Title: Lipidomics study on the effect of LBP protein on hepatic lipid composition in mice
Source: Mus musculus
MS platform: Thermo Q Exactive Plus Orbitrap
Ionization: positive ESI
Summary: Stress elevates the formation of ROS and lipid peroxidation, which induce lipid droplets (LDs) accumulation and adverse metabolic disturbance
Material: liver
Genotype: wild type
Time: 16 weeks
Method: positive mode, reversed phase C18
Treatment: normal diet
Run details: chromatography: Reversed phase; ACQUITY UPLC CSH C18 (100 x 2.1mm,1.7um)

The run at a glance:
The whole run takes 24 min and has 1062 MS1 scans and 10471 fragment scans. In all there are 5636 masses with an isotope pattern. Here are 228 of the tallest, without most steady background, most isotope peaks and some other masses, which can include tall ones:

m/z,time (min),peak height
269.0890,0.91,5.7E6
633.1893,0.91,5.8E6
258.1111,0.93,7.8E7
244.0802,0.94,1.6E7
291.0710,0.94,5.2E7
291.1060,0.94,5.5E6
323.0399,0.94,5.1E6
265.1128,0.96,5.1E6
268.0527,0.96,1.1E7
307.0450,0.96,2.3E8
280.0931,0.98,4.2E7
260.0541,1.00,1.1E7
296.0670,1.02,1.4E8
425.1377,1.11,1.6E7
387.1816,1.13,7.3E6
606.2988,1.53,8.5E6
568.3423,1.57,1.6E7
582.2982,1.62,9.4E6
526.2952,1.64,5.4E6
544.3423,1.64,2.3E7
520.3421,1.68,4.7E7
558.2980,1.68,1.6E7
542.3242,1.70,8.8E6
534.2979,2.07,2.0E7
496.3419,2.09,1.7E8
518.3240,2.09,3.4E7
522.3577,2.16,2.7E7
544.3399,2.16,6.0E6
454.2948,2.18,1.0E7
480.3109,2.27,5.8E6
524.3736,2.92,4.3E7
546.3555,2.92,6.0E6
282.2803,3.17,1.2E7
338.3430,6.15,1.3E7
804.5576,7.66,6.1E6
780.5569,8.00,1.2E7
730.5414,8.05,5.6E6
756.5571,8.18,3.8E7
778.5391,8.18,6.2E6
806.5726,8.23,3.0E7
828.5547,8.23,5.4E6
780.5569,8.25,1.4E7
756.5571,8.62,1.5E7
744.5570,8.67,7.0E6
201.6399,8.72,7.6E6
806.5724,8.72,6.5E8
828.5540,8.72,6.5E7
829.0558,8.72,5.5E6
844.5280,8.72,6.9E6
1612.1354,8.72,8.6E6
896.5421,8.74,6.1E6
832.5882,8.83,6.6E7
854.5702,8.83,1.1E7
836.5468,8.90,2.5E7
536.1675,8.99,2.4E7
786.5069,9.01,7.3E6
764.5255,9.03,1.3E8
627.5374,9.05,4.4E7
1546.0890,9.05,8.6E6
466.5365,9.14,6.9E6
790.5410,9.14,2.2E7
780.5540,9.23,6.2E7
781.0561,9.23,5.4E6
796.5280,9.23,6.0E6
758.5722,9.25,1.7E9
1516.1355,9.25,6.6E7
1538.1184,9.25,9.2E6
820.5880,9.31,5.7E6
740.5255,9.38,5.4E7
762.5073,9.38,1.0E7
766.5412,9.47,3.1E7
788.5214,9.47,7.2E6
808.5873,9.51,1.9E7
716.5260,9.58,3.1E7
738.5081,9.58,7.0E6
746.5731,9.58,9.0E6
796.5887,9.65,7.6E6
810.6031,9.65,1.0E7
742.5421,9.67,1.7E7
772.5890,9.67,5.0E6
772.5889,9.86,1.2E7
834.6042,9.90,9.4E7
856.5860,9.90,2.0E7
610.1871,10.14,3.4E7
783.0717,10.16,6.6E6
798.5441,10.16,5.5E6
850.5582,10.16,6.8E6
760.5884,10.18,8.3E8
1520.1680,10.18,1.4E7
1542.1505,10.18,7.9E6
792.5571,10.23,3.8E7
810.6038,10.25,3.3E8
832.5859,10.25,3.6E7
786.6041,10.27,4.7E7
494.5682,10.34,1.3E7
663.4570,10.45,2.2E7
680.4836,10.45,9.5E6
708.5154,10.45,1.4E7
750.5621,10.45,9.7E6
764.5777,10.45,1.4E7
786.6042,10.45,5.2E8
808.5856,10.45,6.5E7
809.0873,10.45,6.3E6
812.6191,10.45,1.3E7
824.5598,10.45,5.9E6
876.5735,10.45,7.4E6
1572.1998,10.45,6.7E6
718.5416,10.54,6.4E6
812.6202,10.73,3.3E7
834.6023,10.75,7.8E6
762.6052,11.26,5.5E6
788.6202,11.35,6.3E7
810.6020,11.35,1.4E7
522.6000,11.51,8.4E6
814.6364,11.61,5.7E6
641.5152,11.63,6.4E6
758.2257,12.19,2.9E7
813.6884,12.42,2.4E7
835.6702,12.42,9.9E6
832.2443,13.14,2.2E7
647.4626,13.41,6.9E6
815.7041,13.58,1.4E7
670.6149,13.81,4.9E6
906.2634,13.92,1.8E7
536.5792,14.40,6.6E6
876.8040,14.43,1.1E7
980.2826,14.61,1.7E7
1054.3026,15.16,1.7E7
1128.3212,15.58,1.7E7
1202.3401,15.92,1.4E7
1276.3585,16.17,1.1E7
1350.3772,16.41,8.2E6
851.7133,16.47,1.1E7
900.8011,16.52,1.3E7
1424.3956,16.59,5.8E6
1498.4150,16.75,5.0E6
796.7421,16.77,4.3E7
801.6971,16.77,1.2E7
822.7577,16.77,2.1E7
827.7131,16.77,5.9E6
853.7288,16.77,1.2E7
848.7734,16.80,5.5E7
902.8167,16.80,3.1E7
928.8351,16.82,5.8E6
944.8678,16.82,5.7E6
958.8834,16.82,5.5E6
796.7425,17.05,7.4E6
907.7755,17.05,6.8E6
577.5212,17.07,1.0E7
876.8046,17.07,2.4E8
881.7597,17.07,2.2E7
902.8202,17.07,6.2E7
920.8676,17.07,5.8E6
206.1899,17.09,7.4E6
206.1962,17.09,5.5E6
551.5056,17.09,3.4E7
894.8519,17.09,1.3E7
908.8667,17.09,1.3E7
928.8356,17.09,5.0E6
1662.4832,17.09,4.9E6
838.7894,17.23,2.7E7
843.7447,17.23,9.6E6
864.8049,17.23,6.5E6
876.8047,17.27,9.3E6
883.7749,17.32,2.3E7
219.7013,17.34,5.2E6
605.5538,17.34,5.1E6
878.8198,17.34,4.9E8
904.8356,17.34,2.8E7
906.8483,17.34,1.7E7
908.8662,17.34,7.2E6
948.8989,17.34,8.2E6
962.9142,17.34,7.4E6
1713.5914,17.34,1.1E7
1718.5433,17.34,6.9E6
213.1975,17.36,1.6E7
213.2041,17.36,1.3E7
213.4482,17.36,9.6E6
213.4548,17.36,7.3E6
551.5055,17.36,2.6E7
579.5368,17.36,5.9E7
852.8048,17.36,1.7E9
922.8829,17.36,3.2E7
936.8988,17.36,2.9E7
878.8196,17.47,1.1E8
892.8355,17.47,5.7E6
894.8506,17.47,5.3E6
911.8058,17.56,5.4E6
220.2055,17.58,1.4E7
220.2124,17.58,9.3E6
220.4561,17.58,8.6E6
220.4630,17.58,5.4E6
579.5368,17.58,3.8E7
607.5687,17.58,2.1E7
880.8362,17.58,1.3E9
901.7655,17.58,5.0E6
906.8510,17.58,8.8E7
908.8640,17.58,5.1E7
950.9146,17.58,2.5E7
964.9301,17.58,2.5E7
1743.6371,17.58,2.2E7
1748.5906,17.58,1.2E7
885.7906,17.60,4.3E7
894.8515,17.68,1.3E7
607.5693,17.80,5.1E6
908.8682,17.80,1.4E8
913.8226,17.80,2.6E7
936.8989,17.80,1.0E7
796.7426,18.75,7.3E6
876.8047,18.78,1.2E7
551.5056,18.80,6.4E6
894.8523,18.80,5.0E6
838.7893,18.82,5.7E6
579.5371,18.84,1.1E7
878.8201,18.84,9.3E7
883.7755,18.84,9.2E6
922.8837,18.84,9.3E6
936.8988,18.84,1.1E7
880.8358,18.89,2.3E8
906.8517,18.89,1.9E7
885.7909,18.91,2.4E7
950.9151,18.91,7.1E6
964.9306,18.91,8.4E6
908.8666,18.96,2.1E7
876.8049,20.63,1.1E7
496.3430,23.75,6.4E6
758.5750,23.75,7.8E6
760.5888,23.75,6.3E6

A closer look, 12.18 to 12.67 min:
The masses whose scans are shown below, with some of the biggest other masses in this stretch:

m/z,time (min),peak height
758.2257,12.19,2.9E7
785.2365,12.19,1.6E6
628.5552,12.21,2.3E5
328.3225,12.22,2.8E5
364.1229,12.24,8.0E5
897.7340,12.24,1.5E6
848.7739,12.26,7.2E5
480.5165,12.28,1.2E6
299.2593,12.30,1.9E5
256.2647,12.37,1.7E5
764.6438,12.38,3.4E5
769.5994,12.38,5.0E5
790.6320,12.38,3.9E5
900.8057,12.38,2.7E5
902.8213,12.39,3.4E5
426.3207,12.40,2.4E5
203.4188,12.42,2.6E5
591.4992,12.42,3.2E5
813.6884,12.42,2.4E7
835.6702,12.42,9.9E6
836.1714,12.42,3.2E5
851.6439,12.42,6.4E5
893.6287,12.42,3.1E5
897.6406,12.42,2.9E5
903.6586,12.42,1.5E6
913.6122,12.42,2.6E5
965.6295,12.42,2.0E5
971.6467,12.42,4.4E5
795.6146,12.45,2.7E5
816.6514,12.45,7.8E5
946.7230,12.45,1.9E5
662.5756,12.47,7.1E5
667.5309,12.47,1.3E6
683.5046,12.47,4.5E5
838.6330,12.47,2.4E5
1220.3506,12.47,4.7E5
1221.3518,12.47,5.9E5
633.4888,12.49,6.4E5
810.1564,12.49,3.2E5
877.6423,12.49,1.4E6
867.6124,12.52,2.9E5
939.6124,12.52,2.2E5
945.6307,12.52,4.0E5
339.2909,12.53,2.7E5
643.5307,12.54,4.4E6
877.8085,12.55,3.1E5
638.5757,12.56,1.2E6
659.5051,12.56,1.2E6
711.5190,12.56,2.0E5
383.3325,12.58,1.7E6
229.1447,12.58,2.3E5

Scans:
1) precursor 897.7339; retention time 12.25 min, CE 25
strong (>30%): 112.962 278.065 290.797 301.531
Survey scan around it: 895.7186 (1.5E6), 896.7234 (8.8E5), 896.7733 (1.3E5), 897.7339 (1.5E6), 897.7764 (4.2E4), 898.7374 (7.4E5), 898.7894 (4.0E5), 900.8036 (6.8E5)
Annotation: Ion formula C55H102KO6+; adduct and structure open. This ion alone may not settle the call. Much of the strong signal is not assigned to this ion.

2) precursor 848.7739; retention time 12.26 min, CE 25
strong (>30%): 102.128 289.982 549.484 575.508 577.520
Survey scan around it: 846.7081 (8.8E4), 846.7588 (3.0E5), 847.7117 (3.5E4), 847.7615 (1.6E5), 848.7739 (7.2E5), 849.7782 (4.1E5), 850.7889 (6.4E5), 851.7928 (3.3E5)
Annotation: Ion formula C53H102NO6+; adduct and structure open.

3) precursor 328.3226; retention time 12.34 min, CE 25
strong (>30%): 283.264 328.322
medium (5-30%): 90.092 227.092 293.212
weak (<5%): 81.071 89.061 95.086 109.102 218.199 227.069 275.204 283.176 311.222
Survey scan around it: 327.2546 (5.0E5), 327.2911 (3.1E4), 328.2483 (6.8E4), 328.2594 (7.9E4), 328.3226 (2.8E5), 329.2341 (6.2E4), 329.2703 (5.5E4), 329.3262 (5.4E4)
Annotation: Ion formula probably C20H42NO2+. The call may need more than this one scan.

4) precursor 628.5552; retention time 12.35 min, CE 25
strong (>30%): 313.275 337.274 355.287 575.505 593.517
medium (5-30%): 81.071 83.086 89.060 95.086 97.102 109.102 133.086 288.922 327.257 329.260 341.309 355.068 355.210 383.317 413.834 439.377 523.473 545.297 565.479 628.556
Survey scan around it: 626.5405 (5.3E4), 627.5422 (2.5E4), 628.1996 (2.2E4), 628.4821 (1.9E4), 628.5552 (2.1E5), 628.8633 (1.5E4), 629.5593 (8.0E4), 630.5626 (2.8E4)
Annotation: Ion formula probably C37H74NO6+.

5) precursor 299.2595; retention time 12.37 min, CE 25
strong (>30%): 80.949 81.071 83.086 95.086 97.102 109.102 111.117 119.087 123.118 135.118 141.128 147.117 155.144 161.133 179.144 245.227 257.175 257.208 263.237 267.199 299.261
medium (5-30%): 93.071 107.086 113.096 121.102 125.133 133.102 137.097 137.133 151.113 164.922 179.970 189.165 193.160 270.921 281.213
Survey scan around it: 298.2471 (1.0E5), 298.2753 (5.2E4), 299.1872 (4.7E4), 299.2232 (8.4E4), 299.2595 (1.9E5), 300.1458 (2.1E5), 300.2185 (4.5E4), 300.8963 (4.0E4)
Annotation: Likely formula C18H34O3 ([M+H]+, ion C18H35O3+). The spectrum may be mixed.
Fragment ions: 81.071 C6H9+; 83.086 C6H11+; 93.071 C7H9+; 95.086 C7H11+; 97.102 C7H13+; 107.086 C8H11+; 109.102 C8H13+ (loss of C10H22O3); 111.117 C8H15+ (loss of C10H20O3); 113.096 C7H13O+ (loss of C11H22O2); 119.087 C9H11+; 121.102 C9H13+; 123.118 C9H15+ (loss of C9H20O3); 125.133 C9H17+ (loss of C9H18O3); 133.102 C10H13+; 135.118 C10H15+; 137.097 C9H13O+; 137.133 C10H17+ (loss of C8H18O3); 141.128 C9H17O+ (loss of C9H18O2); 147.117 C11H15+; 151.113 C10H15O+; 155.144 C10H19O+ (loss of C8H16O2); 161.133 C12H17+; 299.261 C18H35O3+ precursor
Chance of each structure for C18H34O3 [M+H]+: FA 18:1+1O, CCCCCCCCC1OC1CCCCCCCC(=O)O (11%); 10-Oxooctadecanoic acid, CCCCCCCCC(=O)CCCCCCCCC(=O)O (5%); 12-Oxooctadecanoic acid, CCCCCCC(=O)CCCCCCCCCCC(=O)O (4%); something else (80%)

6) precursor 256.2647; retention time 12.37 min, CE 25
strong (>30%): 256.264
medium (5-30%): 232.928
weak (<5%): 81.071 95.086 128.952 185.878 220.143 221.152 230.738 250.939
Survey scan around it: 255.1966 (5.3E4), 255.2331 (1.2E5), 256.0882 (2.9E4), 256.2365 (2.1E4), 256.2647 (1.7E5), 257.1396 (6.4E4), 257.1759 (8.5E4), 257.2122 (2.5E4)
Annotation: Ion formula probably C16H34NO+. The call may need more than this one scan.

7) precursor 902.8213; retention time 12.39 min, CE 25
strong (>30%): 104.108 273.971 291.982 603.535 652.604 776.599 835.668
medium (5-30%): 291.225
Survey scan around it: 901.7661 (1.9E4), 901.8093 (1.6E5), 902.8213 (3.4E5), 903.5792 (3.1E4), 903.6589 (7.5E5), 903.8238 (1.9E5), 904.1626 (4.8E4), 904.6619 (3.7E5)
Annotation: Ion formula C57H108NO6+; adduct and structure open. Much of the strong signal is not assigned to this ion.

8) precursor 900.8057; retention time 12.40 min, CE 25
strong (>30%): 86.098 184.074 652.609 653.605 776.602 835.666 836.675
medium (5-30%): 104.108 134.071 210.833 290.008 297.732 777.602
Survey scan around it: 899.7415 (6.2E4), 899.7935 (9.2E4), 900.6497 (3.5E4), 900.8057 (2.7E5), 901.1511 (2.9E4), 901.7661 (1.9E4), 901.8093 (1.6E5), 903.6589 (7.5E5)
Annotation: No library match. No formula scored well. Low-mass fragments fit 104.108 C5H14NO+, 86.098 C5H12N+. Commonly read as 104.108 (choline), though other structures fit.

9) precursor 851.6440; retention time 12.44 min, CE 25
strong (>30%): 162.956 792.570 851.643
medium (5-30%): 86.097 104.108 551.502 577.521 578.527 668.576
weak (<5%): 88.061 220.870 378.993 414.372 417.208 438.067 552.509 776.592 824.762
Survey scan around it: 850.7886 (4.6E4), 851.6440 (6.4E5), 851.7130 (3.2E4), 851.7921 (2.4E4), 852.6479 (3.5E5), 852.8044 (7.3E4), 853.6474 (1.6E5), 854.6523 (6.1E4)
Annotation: Ion formula C47H93KN2O6P+; adduct and structure open. This ion alone may not settle the call.

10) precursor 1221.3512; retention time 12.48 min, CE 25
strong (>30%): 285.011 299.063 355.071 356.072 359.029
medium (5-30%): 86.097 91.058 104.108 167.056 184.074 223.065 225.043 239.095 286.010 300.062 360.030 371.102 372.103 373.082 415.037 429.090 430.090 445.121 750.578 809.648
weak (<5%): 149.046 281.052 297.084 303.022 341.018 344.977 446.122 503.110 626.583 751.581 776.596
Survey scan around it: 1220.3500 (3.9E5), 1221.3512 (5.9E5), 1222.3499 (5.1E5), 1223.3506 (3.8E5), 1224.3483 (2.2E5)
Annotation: Reads as siloxane background ion.

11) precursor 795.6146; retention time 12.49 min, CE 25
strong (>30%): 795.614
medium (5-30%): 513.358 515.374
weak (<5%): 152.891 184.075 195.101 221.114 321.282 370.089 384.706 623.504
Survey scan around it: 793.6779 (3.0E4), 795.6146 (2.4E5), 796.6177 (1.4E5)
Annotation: Ion formula probably C48H84NaO7+.
Fragment ions: 195.101 C9H16NaO3+; 321.282 C21H37O2+; 513.358 C30H50NaO5+; 515.374 C30H52NaO5+; 795.614 C48H84NaO7+ precursor

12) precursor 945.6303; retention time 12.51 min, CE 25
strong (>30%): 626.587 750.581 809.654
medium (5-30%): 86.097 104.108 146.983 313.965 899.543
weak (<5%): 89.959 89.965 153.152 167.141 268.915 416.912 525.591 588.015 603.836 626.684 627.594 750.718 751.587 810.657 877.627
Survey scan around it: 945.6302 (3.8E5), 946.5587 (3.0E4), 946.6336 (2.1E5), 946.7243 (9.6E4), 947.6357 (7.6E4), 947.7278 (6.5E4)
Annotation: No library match. No formula scored well. Low-mass fragments fit 104.108 C5H14NO+, 86.097 C5H12N+.

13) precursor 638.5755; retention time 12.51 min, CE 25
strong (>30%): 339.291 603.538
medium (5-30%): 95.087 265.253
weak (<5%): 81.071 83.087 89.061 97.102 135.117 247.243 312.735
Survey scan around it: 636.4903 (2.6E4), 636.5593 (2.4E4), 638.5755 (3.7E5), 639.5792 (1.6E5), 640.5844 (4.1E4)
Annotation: The fragments point to diacylglycerol: DG 18:1_18:1, C39H72O5, [M+NH4]+. Chain lengths come from the fragments; sn-positions and double-bond positions are open.
Fragment ions: 95.087 C7H11+; 97.102 C7H13+; 603.538 C39H71O4+ (loss of H2O + NH3)

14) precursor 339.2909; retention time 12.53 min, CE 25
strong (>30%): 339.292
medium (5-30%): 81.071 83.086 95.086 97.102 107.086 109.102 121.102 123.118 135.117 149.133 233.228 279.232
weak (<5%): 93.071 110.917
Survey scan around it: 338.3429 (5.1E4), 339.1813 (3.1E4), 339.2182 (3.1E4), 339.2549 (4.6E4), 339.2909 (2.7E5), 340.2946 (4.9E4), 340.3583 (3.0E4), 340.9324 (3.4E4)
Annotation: Ion formula C21H39O3+; adduct and structure open. May be an in-source fragment.
Fragment ions: 81.071 C6H9+; 83.086 C6H11+; 93.071 C7H9+; 95.086 C7H11+; 97.102 C7H13+; 107.086 C8H11+; 109.102 C8H13+; 121.102 C9H13+; 123.118 C9H15+; 135.117 C10H15+; 149.133 C11H17+ (loss of C10H22O3); 233.228 C17H29+ (loss of C4H10O3); 339.292 C21H39O3+ precursor

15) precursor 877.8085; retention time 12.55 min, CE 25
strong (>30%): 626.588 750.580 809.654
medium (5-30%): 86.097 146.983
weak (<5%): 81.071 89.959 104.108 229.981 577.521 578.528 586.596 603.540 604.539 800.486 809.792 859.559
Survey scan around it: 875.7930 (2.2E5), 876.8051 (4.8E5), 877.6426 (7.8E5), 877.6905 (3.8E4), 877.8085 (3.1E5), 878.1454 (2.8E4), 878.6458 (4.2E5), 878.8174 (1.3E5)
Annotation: Ion formula C55H106NO6+; adduct and structure open. What was isolated is the M+1 isotope of that ion. The spectrum may be mixed.

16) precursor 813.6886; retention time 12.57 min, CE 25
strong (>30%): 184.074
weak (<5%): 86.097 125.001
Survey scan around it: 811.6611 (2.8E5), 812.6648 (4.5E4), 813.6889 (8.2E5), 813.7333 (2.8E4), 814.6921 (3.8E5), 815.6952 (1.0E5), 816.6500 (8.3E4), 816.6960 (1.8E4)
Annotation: Appears at about the same time as scan 9, and together they fit one molecule, C47H93N2O6P, as [M+K]+ there and [M+H]+ here. [M+H]+ of SM 42:2;O2, C47H93N2O6P.
Fragment ions: 86.097 C5H12N+; 184.074 C5H15NO4P+

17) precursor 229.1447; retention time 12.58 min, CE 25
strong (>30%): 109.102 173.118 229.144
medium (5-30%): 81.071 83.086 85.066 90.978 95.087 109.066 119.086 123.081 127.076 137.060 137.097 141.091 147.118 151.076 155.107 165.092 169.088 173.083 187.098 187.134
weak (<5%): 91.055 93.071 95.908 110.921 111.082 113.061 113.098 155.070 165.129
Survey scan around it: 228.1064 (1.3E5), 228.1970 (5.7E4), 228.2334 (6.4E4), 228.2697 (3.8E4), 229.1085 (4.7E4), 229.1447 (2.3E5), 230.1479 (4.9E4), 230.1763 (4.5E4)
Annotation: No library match. No formula scored well. Mass differences fit C3H6 to 187.098. Low-mass fragments fit 173.083 C8H13O4+, 169.088 C9H13O3+, 137.097 C9H13O+, 127.076 C7H11O2+, 123.081 C8H11O+, 109.102 C8H13+, 109.066 C7H9O+, 95.087 C7H11+, 85.066 C5H9O+, 83.086 C6H11+, 81.071 C6H9+.

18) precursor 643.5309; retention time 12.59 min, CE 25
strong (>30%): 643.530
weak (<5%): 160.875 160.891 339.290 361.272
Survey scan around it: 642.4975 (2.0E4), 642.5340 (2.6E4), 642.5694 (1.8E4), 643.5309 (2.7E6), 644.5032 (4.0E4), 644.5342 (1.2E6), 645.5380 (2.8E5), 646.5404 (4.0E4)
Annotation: Appears at about the same time as scan 13, and the two masses fit one molecule, C39H72O5, as [M+NH4]+ there and [M+Na]+ here. The ion is then C39H72NaO5+.

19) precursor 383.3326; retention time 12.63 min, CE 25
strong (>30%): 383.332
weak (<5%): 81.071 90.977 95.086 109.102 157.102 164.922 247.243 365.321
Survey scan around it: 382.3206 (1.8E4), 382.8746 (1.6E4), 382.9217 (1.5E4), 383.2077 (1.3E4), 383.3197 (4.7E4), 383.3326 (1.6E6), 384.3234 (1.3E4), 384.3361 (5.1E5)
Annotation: Likely formula C27H42O ([M+H]+, ion C27H43O+). Likely class: Steroids and steroid derivatives.
Fragment ions: 81.071 C6H9+; 95.086 C7H11+; 109.102 C8H13+; 157.102 C12H13+; 383.332 C27H43O+ precursor
Chance of each structure: 3,5-cholestadien-7-one, CC(C)CCCC(C)C1CCC2C3C(=O)C=C4C=CCCC4(C)C3CCC12C as [M+H]+ (51%); CC(C)CCCC(C)C1CCC2C3=CC=C4CC(=O)CCC4(C)C3CCC21C as [M+H]+ (13%); 7-Oxocholesterol, CC(C)CCCC(C)C1CCC2C3C(=O)C=C4CC(O)CCC4(C)C3CCC12C as [M+H-H2O]+ (4%); CC(C)CCCC(C)C1CCC2C3C(C=O)=C4C=CCCC4(C)C3CCC12C as [M+H]+ (4%); something else (28%)

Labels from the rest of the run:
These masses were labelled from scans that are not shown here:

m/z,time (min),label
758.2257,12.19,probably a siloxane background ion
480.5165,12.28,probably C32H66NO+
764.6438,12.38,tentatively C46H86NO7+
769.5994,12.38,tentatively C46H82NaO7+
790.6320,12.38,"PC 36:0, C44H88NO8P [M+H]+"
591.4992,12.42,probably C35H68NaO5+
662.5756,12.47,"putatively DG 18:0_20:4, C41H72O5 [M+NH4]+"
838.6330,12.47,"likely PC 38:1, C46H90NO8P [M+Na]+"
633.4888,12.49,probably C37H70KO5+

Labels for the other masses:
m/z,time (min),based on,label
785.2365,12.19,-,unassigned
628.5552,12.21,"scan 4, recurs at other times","tentatively C37H74NO6+ (perhaps background, or a peak's tail)"
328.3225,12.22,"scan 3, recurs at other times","tentatively C20H42NO2+ (perhaps background, or a peak's tail)"
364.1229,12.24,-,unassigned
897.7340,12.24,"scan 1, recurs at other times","probably C55H102KO6+ (the spectrum may be mixed) (perhaps background, or a peak's tail)"
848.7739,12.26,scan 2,probably C53H102NO6+
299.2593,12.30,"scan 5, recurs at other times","probably C18H34O3 [M+H]+ (the spectrum may be mixed) (perhaps background, or a peak's tail)"
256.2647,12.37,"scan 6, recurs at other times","tentatively C16H34NO+ (perhaps background, or a peak's tail)"
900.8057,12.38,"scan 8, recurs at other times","unassigned (perhaps background, or a peak's tail)"
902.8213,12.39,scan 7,probably C57H108NO6+ (the spectrum may be mixed)
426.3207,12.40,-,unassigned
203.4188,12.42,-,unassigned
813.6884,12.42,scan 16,"SM 42:2;O2, C47H93N2O6P [M+H]+"
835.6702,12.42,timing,probably [M+Na]+ of the molecule that gives 813.6884 (SM 42:2;O2)
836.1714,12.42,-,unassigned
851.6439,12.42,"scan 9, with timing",probably [M+K]+ of the molecule that gives 813.6884 (SM 42:2;O2)
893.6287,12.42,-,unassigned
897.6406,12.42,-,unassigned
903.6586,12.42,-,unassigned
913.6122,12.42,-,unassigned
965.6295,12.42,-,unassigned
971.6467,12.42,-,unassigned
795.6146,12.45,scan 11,tentatively C48H84NaO7+
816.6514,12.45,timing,probably [M+H]+ of the molecule that gives 838.6330 (likely PC 38:1)
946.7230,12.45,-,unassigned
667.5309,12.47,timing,probably [M+Na]+ of the molecule that gives 662.5756 (putatively DG 18:0_20:4)
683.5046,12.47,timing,probably [M+K]+ of the molecule that gives 662.5756 (putatively DG 18:0_20:4)
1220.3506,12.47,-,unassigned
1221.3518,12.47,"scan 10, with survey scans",probably an isotope peak of 1220.3506
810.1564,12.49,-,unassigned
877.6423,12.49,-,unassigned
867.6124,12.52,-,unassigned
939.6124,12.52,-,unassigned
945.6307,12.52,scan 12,unassigned
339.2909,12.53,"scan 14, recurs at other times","C21H39O3+ (perhaps background, or a peak's tail)"
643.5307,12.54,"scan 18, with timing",probably [M+Na]+ of the molecule that gives 638.5757 (DG 18:1_18:1)
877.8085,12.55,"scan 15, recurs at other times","perhaps an isotope peak of C55H106NO6+ (perhaps background, or a peak's tail)"
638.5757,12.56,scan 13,"DG 18:1_18:1, C39H72O5 [M+NH4]+"
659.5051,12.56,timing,probably [M+K]+ of the molecule that gives 638.5757 (DG 18:1_18:1)
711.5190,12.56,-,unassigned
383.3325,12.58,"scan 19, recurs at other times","probably C27H42O [M+H]+ (perhaps background, or a peak's tail)"
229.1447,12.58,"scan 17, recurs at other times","unassigned (perhaps background, or a peak's tail)"

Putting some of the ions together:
- At 12.42 min, 3 masses probably come from one molecule, SM 42:2;O2 (C47H93N2O6P): 813.6884 [M+H]+, 835.6702 [M+Na]+ and 851.6439 [M+K]+.
- At 12.47 min, 3 masses probably come from one molecule, putatively DG 18:0_20:4 (C41H72O5): 662.5756 [M+NH4]+, 667.5309 [M+Na]+ and 683.5046 [M+K]+.
- At 12.47 min, 2 masses probably come from one molecule, likely PC 38:1 (C46H90NO8P): 838.6330 [M+Na]+ and 816.6514 [M+H]+.
- At 12.56 min, 3 masses probably come from one molecule, DG 18:1_18:1 (C39H72O5): 638.5757 [M+NH4]+, 643.5307 [M+Na]+ and 659.5051 [M+K]+.